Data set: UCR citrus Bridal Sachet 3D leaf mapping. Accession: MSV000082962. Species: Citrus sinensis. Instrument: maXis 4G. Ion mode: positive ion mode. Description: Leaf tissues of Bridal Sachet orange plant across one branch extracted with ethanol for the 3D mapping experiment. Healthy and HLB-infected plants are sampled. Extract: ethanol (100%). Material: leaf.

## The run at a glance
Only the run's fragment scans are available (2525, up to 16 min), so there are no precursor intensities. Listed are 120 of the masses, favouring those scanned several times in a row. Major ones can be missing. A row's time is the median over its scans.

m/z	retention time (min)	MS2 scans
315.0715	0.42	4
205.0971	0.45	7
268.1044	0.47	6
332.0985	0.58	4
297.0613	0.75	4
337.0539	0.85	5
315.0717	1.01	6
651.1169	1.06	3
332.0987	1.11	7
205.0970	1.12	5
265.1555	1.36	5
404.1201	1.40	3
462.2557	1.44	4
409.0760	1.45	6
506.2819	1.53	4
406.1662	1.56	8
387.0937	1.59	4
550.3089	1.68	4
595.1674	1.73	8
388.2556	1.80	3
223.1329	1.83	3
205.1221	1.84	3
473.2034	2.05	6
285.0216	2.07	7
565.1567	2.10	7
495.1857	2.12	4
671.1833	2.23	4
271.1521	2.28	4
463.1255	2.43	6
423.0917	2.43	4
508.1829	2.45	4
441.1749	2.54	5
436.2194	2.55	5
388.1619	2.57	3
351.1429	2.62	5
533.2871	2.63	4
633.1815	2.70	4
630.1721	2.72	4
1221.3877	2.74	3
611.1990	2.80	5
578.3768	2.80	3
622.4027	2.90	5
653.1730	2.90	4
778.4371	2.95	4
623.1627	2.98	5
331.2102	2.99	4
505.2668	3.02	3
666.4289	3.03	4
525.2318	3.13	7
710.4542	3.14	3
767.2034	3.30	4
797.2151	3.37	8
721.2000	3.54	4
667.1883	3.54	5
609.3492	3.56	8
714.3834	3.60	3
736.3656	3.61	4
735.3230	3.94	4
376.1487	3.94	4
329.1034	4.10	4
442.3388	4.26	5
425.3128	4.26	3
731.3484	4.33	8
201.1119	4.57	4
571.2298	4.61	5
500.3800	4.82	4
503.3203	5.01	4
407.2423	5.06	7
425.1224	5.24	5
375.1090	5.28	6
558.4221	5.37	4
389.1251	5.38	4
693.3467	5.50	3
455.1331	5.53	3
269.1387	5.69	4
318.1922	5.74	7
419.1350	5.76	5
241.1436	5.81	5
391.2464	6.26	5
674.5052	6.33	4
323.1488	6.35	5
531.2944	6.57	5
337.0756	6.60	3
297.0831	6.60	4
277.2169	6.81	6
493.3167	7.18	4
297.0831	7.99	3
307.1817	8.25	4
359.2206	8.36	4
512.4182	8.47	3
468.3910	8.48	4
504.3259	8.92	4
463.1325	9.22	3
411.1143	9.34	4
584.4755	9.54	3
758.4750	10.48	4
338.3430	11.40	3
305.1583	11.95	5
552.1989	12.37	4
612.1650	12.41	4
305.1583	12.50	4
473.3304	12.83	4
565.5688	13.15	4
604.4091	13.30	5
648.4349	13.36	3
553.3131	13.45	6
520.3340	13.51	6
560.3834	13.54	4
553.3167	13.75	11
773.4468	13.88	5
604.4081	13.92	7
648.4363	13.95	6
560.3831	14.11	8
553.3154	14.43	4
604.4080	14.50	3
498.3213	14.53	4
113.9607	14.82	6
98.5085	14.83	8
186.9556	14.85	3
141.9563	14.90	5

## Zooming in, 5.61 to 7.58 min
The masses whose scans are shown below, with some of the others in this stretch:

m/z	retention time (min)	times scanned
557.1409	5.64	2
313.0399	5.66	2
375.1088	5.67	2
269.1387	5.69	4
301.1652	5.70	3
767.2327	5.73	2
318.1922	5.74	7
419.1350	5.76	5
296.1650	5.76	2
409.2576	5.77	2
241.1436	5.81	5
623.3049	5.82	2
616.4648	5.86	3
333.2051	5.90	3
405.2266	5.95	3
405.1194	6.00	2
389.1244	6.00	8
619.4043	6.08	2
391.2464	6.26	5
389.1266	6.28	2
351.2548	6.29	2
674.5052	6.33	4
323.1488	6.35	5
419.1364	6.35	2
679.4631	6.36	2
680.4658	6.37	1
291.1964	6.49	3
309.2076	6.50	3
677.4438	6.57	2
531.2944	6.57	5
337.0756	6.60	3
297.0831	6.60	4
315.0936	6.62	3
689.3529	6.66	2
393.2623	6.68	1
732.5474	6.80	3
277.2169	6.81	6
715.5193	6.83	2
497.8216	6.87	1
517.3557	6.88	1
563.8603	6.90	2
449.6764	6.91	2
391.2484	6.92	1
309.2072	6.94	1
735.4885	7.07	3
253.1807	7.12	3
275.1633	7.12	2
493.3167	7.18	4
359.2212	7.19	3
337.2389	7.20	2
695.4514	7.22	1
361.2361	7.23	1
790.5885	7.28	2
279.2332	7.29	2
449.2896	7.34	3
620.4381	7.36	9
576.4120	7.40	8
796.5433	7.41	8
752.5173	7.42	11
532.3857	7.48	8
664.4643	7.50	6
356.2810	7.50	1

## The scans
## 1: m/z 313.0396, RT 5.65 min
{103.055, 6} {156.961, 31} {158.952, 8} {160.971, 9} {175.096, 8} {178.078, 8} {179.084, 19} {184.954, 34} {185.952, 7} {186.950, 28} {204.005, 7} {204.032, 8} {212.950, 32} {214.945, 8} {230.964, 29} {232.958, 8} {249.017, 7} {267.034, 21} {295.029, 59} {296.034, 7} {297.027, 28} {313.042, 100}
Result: Mass differences fit H2O to 295.029, CH2O2 to 267.034. No confident formula. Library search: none.

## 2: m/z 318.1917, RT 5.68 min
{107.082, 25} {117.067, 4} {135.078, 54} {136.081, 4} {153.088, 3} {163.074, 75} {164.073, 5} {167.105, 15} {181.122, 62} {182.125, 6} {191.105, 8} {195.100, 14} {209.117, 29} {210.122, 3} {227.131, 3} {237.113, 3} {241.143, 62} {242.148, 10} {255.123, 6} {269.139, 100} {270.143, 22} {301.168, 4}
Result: C15H28NO6+; most likely C15H24O6 as [M+NH4]+. No structure assigned.

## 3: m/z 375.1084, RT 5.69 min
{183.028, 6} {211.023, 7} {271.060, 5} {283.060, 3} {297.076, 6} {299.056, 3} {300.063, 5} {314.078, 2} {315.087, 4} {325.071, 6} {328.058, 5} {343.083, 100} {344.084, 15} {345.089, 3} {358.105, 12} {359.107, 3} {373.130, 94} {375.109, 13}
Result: C19H19O8+; most likely C19H18O8 as [M+H]+. No structure assigned.

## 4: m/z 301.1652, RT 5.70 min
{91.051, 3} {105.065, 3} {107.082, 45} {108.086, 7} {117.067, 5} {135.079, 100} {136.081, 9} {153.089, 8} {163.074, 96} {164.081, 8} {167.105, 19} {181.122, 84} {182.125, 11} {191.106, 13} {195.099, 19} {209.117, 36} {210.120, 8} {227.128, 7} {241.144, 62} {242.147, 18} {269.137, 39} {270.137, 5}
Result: Appears at about the same time as scan 2, and together they fit one molecule, C15H24O6, as [M+NH4]+ there and [M+H]+ here. The ion is then C15H25O6+.

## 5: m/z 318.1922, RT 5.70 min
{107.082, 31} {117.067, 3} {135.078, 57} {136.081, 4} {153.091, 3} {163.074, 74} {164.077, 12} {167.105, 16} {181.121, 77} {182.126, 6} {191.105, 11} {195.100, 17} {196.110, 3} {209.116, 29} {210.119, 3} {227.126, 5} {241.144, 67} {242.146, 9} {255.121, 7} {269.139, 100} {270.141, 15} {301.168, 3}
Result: C15H28NO6+; most likely C15H24O6 as [M+NH4]+. No structure assigned.

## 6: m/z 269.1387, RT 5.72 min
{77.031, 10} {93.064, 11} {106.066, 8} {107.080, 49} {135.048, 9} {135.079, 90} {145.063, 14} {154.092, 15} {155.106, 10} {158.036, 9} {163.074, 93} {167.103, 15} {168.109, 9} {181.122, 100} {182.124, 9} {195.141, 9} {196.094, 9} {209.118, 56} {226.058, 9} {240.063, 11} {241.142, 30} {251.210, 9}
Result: Ion formula C14H21O5+; adduct and structure open.

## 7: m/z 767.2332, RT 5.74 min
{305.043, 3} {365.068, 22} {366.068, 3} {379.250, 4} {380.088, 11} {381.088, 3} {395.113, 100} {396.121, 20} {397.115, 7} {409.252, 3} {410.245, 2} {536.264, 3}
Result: Ion formula C40H40NaO14+; adduct and structure open.

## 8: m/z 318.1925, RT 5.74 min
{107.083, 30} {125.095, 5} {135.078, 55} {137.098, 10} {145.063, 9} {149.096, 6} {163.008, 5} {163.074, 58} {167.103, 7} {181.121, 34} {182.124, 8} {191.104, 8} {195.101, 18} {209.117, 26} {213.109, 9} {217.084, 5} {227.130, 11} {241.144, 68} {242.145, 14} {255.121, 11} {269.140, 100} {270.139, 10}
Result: C15H28NO6+; most likely C15H24O6 as [M+NH4]+. No structure assigned.

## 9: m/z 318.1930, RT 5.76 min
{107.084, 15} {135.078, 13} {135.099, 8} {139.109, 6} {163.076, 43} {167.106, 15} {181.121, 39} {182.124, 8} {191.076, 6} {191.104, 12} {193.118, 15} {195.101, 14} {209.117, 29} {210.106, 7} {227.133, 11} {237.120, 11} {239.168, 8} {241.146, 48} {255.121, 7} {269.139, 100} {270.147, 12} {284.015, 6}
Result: C15H28NO6+; most likely C15H24O6 as [M+NH4]+. No structure assigned.

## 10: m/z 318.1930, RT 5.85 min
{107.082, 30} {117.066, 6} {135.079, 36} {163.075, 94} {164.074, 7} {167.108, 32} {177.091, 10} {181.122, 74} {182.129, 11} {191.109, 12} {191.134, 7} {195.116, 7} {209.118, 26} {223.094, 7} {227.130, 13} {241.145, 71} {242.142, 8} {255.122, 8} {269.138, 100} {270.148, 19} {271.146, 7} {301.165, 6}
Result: C15H28NO6+; most likely C15H24O6 as [M+NH4]+. No structure assigned.

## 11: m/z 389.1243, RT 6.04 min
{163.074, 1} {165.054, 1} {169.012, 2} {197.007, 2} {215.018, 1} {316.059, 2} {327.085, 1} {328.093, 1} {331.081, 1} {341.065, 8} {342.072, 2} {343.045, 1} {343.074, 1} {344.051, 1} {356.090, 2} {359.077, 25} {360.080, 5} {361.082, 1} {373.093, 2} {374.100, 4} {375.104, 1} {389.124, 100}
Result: C20H20O8, seen as [M+H]+. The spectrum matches 5-Demethylnobiletin, COc1ccc(-c2cc(=O)c3c(O)c(OC)c(OC)c(OC)c3o2)cc1OC (MSI level 2).

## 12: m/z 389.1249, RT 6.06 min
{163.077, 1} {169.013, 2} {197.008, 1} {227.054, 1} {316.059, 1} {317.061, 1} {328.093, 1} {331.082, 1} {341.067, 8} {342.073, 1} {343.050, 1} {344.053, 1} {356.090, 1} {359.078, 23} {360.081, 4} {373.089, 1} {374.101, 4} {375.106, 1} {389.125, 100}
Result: Level 2: 5-Demethylnobiletin | C20H20O8 | [M+H]+ | COc1ccc(-c2cc(=O)c3c(O)c(OC)c(OC)c(OC)c3o2)cc1OC

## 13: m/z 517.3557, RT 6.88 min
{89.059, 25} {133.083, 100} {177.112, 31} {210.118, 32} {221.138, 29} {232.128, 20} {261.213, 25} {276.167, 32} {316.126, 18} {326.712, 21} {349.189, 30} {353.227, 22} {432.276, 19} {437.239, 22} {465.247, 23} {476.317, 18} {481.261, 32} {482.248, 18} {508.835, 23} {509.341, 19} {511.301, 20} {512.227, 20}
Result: Fragments with one fitting formula: 89.059 C4H9O2+. Often a marker: 89.059 (polyethylene glycol unit); isomers are possible. No confident formula. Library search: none.

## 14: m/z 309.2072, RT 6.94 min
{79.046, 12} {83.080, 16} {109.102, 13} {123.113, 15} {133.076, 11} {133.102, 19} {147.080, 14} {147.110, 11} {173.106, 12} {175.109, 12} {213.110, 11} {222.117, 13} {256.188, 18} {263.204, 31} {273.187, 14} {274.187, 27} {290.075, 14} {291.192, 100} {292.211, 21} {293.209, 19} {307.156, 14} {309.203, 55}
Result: Mass differences fit 2 H2O to 273.187. Ion formula probably C18H29O4+.

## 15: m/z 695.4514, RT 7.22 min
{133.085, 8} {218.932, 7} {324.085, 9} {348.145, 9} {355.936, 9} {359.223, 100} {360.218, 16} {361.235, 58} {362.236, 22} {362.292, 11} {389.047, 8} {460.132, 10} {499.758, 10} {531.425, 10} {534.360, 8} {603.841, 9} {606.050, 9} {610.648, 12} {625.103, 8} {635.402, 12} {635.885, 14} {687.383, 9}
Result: Ion formula probably C40H64NaO8+. This scan alone may not settle the call.

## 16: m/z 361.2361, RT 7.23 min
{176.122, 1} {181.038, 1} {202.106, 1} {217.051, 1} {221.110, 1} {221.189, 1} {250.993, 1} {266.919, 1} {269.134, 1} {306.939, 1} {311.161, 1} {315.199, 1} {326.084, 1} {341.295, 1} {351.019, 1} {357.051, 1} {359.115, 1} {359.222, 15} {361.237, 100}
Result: Ion formula probably C20H34NaO4+. This scan alone may not settle the call.

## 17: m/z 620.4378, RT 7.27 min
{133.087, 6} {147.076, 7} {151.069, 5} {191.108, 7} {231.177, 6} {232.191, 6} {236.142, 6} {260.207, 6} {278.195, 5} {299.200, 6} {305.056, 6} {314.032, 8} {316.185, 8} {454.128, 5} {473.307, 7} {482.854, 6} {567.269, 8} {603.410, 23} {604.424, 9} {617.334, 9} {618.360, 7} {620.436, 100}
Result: Mass differences fit NH3 to 603.410. Ion formula probably C32H62NO10+. This scan alone may not settle the call.

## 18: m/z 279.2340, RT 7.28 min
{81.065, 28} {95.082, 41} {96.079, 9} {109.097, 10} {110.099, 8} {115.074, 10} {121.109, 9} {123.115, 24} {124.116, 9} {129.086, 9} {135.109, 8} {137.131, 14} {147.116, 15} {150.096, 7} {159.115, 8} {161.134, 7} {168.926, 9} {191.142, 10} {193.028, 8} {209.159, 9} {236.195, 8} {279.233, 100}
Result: Ion formula probably C18H31O2+.

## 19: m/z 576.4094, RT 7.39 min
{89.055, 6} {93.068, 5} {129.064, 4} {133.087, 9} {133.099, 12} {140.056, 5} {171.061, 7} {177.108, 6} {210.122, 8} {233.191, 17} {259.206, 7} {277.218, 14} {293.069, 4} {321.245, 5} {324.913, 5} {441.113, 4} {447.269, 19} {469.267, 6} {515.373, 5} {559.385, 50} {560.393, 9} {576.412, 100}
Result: Mass differences fit NH3 to 559.385. Ion formula probably C30H58NO9+.
Possible structures for C30H54O9 [M+NH4]+ (probability): 0.21 CCCCCCCCc1ccc(OCCOCCOCCOCCOCCOCCOCCOCCO)cc1 | 0.79 other

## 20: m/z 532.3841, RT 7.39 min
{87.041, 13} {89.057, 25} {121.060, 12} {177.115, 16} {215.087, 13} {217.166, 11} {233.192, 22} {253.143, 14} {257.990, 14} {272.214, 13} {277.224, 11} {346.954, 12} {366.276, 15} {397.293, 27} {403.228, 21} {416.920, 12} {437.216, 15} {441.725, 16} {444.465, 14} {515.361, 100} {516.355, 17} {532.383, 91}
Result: Ion formula C28H54NO8+; adduct and structure open. This scan alone may not settle the call.

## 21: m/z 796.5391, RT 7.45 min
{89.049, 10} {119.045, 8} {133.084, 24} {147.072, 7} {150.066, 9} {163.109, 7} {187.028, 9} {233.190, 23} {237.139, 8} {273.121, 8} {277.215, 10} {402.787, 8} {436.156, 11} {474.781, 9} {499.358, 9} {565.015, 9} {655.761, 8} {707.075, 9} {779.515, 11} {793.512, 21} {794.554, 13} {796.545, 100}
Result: Mass differences fit NH3 to 779.515. Ion formula C40H78NO14+; adduct and structure open. This scan alone may not settle the call.

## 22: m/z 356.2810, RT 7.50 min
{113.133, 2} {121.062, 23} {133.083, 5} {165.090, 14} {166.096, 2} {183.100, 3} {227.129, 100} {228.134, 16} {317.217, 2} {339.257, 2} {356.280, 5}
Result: Tentatively CC(C)(C)CC(C)(C)c1ccc(OCCOCCOCCO)cc1 (C20H34O4, [M+NH4]+).
Possible structures for C20H34O4 [M+NH4]+ (probability): 0.53 CC(C)(C)CC(C)(C)c1ccc(OCCOCCOCCO)cc1 | 0.06 CCCCCC(C)(C)c1ccc(OCCOCCOCCO)cc1 | 0.41 other

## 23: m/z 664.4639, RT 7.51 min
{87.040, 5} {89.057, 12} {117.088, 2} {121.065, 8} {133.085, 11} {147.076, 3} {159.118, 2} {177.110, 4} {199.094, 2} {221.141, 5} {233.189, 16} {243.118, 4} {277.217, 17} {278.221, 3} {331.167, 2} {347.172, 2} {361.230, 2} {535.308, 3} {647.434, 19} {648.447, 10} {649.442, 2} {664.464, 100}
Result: Ion formula C34H66NO11+; adduct and structure open.

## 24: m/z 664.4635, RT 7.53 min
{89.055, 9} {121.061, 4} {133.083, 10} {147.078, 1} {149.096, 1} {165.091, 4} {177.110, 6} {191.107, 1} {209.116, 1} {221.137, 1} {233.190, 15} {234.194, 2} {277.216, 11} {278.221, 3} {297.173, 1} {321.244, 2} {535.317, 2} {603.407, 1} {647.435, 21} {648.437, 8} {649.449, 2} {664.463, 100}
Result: Mass differences fit NH3 to 647.435. Tentatively Oxtoxynol-10, CC(C)(C)CC(C)(C)c1ccc(OCCOCCOCCOCCOCCOCCOCCOCCOCCOCCO)cc1 (C34H62O11, [M+NH4]+).
Possible structures for C34H62O11 [M+NH4]+ (probability): 0.60 Oxtoxynol-10, CC(C)(C)CC(C)(C)c1ccc(OCCOCCOCCOCCOCCOCCOCCOCCOCCOCCO)cc1 | 0.10 CCCCCCCCc1ccc(OCCOCCOCCOCCOCCOCCOCCOCCOCCOCCO)cc1 | 0.04 CCCCCC(C)(C)c1ccc(OCCOCCOCCOCCOCCOCCOCCOCCOCCOCCO)cc1 | 0.26 other

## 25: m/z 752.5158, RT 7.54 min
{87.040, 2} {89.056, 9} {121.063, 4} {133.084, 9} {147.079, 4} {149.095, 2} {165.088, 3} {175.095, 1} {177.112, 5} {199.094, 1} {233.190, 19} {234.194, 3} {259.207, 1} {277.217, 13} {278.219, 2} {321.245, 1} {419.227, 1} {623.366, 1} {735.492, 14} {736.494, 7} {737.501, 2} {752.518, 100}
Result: Mass differences fit NH3 to 735.492. Tentatively CC(C)(C)CC(C)(C)c1ccc(OCCOCCOCCOCCOCCOCCOCCOCCOCCOCCOCCOCCO)cc1 or a related isomer (C38H70O13, [M+NH4]+).
Possible structures for C38H70O13 [M+NH4]+ (probability): 0.29 CC(C)(C)CC(C)(C)c1ccc(OCCOCCOCCOCCOCCOCCOCCOCCOCCOCCOCCOCCO)cc1 | 0.12 CCCCCCCCc1ccc(OCCOCCOCCOCCOCCOCCOCCOCCOCCOCCOCCOCCO)cc1 | 0.59 other

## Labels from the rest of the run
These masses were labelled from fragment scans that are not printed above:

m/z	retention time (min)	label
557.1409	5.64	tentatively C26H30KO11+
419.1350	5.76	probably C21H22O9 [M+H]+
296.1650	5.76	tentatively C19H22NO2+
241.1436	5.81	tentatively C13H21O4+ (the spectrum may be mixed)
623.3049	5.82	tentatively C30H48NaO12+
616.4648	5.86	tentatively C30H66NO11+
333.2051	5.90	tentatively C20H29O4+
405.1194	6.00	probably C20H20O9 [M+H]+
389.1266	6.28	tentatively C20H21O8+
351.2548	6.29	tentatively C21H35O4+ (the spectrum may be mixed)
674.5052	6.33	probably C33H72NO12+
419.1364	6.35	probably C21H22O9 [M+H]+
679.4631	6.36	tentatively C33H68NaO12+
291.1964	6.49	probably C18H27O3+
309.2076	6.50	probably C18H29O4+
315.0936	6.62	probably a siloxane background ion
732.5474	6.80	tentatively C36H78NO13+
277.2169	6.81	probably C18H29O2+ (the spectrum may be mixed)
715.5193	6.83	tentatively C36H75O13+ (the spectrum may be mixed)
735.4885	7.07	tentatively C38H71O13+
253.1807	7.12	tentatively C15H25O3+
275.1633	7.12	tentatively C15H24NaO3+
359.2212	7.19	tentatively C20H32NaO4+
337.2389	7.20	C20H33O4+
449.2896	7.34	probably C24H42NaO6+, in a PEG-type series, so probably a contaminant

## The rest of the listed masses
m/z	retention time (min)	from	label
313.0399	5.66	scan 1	not assigned
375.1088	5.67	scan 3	probably C19H18O8 [M+H]+
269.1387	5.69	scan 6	C14H21O5+
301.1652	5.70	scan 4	probably C15H24O6 [M+H]+
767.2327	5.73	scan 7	C40H40NaO14+
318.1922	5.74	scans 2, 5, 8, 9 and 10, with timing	probably [M+NH4]+ of the molecule that gives 301.1652 (C15H24O6)
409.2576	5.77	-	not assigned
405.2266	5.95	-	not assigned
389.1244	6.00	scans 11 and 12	putatively 5-Demethylnobiletin, C20H20O8 [M+H]+
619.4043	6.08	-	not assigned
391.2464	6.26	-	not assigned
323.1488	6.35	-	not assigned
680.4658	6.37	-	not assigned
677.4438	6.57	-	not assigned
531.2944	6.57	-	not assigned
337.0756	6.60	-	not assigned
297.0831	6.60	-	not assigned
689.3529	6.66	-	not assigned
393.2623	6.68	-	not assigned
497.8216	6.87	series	probably a PEG-type polymer or detergent, in a series 44.026 Da apart in neutral mass
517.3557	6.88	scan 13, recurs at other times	not assigned (perhaps background, or a peak's tail)
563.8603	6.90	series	probably a PEG-type polymer or detergent, in a series 44.026 Da apart in neutral mass
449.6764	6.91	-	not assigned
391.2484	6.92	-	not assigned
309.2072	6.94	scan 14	tentatively C18H29O4+
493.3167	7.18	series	probably a PEG-type polymer or detergent, in a series 44.026 Da apart in neutral mass
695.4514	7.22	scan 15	tentatively C40H64NaO8+
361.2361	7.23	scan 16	tentatively C20H34NaO4+, in a PEG-type series, so probably a contaminant
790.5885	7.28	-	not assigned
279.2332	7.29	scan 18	tentatively C18H31O2+
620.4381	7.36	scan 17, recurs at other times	tentatively C32H62NO10+ (perhaps background, or a peak's tail)
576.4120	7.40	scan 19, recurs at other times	tentatively C30H58NO9+ (perhaps background, or a peak's tail)
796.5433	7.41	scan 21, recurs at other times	probably C40H78NO14+ (perhaps background, or a peak's tail)
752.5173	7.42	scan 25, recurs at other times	tentatively CC(C)(C)CC(C)(C)c1ccc(OCCOCCOCCOCCOCCOCCOCCOCCOCCOCCOCCOCCO)cc1 or an isomer, C38H70O13 [M+NH4]+, usually a lab contaminant (perhaps background, or a peak's tail)
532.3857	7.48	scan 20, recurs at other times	probably C28H54NO8+ (perhaps background, or a peak's tail)
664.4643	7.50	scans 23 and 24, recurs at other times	tentatively Oxtoxynol-10, C34H62O11 [M+NH4]+, usually a lab contaminant (perhaps background, or a peak's tail)
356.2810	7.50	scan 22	tentatively CC(C)(C)CC(C)(C)c1ccc(OCCOCCOCCO)cc1, C20H34O4 [M+NH4]+, usually a lab contaminant

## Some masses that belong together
- At 5.70 min, 2 masses probably come from one molecule, C15H24O6: 301.1652 [M+H]+ and 318.1922 [M+NH4]+.